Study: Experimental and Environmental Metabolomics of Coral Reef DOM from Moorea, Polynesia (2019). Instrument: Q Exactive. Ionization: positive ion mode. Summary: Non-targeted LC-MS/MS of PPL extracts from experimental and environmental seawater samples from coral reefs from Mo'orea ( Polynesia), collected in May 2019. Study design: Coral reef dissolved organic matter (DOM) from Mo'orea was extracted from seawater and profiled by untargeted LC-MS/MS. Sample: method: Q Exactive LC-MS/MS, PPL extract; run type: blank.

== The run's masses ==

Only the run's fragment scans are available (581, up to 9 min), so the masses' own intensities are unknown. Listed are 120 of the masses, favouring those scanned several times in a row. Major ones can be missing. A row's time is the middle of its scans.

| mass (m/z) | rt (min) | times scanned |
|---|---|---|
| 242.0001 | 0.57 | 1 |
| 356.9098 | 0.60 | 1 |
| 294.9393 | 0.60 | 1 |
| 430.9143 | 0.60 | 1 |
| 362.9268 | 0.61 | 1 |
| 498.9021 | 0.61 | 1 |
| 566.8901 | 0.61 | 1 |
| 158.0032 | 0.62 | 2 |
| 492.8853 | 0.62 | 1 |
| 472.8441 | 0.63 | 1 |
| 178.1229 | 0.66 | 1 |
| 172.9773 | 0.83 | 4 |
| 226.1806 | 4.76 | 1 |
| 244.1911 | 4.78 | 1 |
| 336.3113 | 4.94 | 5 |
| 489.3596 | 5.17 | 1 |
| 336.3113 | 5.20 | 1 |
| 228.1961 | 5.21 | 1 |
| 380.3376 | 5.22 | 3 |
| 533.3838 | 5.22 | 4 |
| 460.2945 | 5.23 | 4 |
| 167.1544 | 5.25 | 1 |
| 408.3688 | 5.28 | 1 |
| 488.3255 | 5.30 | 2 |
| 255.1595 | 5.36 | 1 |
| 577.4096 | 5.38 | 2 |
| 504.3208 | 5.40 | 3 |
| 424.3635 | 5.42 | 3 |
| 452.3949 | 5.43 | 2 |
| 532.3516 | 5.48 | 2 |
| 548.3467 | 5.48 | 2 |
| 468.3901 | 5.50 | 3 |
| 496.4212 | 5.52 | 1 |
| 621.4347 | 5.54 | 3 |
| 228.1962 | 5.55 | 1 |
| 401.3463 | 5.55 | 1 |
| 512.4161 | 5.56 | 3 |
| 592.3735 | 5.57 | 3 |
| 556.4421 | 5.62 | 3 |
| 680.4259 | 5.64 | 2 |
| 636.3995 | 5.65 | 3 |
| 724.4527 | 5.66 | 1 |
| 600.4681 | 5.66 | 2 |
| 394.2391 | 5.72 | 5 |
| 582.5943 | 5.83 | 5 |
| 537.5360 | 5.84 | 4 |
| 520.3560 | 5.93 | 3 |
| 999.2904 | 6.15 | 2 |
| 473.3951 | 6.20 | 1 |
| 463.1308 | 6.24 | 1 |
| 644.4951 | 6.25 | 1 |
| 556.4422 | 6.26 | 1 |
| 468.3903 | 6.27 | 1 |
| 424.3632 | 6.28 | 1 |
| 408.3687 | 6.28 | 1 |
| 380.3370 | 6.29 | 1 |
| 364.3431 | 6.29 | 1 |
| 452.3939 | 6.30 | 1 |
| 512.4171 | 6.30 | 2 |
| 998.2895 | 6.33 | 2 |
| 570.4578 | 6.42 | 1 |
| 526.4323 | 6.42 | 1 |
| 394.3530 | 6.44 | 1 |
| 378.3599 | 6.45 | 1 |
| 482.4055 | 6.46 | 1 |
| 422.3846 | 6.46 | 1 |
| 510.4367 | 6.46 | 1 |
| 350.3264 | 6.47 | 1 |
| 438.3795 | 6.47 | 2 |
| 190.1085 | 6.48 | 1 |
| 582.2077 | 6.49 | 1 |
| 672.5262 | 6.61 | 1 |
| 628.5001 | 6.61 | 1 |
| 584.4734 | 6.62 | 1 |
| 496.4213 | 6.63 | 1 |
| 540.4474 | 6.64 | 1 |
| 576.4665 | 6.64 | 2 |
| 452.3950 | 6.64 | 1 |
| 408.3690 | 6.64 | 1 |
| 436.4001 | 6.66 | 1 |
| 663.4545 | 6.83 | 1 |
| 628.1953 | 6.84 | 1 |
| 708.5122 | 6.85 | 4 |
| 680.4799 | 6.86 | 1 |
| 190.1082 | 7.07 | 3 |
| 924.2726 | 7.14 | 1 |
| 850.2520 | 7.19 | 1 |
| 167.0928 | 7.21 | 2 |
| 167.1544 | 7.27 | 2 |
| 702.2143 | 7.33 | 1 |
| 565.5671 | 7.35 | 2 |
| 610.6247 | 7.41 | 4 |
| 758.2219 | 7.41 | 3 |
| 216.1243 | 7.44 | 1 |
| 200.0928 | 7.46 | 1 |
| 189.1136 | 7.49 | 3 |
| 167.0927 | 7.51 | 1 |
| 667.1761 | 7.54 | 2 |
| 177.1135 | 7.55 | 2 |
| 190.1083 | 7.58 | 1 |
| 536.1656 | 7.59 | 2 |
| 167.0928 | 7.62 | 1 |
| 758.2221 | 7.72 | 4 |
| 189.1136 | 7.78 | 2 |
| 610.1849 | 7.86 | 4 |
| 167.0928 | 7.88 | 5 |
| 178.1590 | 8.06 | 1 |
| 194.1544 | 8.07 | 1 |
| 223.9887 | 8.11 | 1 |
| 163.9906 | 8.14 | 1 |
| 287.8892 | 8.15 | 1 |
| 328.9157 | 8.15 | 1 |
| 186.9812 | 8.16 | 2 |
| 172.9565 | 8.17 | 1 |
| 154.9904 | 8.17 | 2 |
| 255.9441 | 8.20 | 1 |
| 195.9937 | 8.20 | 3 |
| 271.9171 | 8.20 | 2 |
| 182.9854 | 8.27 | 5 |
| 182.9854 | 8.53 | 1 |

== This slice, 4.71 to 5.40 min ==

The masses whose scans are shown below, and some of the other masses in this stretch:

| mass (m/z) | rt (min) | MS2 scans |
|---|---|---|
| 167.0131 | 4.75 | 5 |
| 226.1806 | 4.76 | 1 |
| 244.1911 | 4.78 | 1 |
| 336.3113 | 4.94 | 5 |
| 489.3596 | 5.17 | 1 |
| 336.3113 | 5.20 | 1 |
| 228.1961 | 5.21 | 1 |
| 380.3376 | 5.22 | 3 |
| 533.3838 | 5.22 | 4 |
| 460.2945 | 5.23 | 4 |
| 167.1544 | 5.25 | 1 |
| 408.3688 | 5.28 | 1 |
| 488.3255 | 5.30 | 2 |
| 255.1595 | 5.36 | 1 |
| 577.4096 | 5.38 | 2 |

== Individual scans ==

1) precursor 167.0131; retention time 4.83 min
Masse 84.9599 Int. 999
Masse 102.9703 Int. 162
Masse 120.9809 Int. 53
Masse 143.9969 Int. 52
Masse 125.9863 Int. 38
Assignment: Reads as inorganic or metal-containing ion.

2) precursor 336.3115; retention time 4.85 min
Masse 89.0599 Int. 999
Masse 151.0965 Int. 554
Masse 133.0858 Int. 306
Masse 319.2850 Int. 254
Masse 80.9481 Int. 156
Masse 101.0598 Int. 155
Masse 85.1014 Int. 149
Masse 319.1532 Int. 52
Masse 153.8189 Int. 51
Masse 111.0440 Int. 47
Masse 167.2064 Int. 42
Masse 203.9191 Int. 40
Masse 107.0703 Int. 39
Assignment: Tentatively Triethylene Glycol Monododecyl Ether, CCCCCCCCCCCCOCCOCCOCCO or a related isomer (C18H38O4, [M+NH4]+).
Peaks:
85.1014 = C6H13+
101.0598 = C5H9O2+
151.0965 = C6H15O4+ (loss of C12H27N)
319.2850 = C18H39O4+ (loss of NH3)

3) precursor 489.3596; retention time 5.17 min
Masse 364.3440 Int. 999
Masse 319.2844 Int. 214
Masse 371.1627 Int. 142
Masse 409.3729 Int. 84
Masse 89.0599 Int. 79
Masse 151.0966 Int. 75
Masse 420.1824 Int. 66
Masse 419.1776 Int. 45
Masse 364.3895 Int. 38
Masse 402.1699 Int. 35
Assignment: Small ions: 151.0966 C6H15O4+, 89.0599 C4H9O2+.

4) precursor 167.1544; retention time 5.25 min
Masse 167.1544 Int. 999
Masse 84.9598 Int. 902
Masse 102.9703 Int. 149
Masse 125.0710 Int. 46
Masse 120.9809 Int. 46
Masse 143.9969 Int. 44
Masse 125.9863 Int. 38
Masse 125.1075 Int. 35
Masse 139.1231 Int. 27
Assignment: Best ion formula, uncertain: C10H19N2+. This spectrum alone may not be enough to confirm it. Some main peaks are unassigned, so the spectrum may be mixed.

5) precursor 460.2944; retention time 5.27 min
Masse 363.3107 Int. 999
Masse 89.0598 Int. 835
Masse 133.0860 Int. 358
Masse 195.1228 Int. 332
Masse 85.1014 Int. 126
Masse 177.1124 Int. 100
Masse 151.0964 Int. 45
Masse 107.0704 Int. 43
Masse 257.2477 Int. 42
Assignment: [M+NH4]+ of C20H42O8S; probably CCCCCCCCCCCCOCCOCCOCCOCCOS(=O)(=O)O or a near isomer.
Peaks:
85.1014 = C6H13+
89.0598 = C4H9O2+
107.0704 = C4H11O3+
133.0860 = C6H13O3+
151.0964 = C6H15O4+
177.1124 = C8H17O4+
195.1228 = C8H19O5+
257.2477 = C16H33O2+
363.3107 = C20H43O5+ (loss of H3NO3S)

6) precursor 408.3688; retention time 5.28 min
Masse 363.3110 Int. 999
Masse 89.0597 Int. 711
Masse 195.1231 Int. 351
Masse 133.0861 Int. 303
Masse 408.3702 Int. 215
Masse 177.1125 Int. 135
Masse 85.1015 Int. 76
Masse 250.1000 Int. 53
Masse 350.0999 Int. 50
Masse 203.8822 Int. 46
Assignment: Tentatively 2-[2-[2-(2-tetradecoxyethoxy)ethoxy]ethoxy]ethanol, CCCCCCCCCCCCCCOCCOCCOCCOCCO or a related isomer (C22H46O5, [M+NH4]+).
Peaks:
85.1015 = C6H13+
195.1231 = C8H19O5+
363.3110 = C20H43O5+ (loss of C2H7N)
408.3702 = C22H50NO5+ precursor

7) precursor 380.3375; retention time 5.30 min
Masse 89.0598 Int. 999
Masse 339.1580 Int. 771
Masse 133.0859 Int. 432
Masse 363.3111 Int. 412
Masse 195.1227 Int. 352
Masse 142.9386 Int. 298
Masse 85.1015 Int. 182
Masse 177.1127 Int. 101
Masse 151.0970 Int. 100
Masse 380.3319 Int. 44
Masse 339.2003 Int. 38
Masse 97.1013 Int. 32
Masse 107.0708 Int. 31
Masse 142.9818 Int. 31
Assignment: [M+NH4]+ of C20H42O5; probably 3,6,9,12-Tetraoxatetracosan-1-ol, CCCCCCCCCCCCOCCOCCOCCOCCO or a near isomer.
Peaks:
85.1015 = C6H13+
151.0970 = C6H15O4+
195.1227 = C8H19O5+ (loss of C12H27N)
363.3111 = C20H43O5+ (loss of NH3)

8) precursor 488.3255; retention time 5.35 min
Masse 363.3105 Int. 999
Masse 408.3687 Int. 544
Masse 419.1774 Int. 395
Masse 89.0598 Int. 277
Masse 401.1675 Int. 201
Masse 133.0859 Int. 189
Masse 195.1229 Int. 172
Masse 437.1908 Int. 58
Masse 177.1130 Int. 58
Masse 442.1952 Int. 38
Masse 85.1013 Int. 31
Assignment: Tentatively CCCCCCCCCCCCCCOCCOCCOCCOCCOS(=O)(=O)O or a related isomer (C22H46O8S, [M+NH4]+). This scan alone may not settle the call.
Peaks:
89.0598 = C4H9O2+
133.0859 = C6H13O3+
177.1130 = C8H17O4+
195.1229 = C8H19O5+
363.3105 = C20H43O5+ (loss of C2H7NO3S)

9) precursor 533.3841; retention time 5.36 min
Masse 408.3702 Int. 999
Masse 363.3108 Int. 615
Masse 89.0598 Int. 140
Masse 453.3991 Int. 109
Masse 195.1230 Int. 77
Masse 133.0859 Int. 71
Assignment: Small ions: 133.0859 C6H13O3+, 89.0598 C4H9O2+.

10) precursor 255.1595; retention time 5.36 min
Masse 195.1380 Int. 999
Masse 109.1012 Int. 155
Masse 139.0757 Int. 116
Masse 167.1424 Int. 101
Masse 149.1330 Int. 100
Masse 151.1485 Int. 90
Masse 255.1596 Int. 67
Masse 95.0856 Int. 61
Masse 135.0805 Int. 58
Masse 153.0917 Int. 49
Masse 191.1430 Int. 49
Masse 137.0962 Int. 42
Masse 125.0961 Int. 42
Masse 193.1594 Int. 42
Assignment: C14H23O4+; most likely C14H22O4 as [M+H]+. No structure assigned.
Peaks:
95.0856 = C7H11+ (loss of C7H12O4)
109.1012 = C8H13+ (loss of C6H10O4)
125.0961 = C8H13O+ (loss of C6H10O3)
135.0805 = C9H11O+ (loss of C5H12O3)
137.0962 = C9H13O+ (loss of C5H10O3)
139.0757 = C8H11O2+ (loss of C6H12O2)
149.1330 = C11H17+ (loss of C3H6O4)
151.1485 = C11H19+ (loss of C3H4O4)
153.0917 = C9H13O2+ (loss of C5H10O2)
167.1424 = C11H19O+ (loss of C3H4O3)
191.1430 = C13H19O+ (loss of CH2O2 + H2O)
193.1594 = C13H21O+ (loss of CH2O3)
195.1380 = C12H19O2+ (loss of C2H4O2)
255.1596 = C14H23O4+ precursor

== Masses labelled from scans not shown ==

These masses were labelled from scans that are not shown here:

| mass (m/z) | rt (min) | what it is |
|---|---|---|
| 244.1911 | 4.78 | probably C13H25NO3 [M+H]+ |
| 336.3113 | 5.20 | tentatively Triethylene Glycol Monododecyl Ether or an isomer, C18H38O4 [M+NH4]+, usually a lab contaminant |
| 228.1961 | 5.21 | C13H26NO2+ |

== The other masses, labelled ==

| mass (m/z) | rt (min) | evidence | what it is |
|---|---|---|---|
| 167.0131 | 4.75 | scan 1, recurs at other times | probably an inorganic or metal-containing ion (perhaps background, or a peak's tail) |
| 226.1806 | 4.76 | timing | probably [M+H-H2O]+ of the molecule that gives 244.1911 (C13H25NO3) |
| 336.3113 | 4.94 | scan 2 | tentatively Triethylene Glycol Monododecyl Ether or an isomer, C18H38O4 [M+NH4]+, usually a lab contaminant |
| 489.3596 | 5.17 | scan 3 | unassigned |
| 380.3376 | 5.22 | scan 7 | likely 3,6,9,12-Tetraoxatetracosan-1-ol or an isomer, C20H42O5 [M+NH4]+, usually a lab contaminant |
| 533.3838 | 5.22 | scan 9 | unassigned |
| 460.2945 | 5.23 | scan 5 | likely CCCCCCCCCCCCOCCOCCOCCOCCOS(=O)(=O)O or an isomer, C20H42O8S [M+NH4]+, usually a lab contaminant |
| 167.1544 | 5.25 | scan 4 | tentatively C10H19N2+ (the spectrum may be mixed) |
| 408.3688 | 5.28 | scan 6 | tentatively 2-[2-[2-(2-tetradecoxyethoxy)ethoxy]ethoxy]ethanol or an isomer, C22H46O5 [M+NH4]+, usually a lab contaminant |
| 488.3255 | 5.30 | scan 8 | tentatively CCCCCCCCCCCCCCOCCOCCOCCOCCOS(=O)(=O)O or an isomer, C22H46O8S [M+NH4]+, usually a lab contaminant |
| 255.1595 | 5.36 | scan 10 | probably C14H22O4 [M+H]+ |
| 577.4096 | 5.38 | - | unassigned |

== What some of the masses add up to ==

- At 4.78 min, 2 masses probably come from one molecule, C13H25NO3: 244.1911 [M+H]+ and 226.1806 [M+H-H2O]+.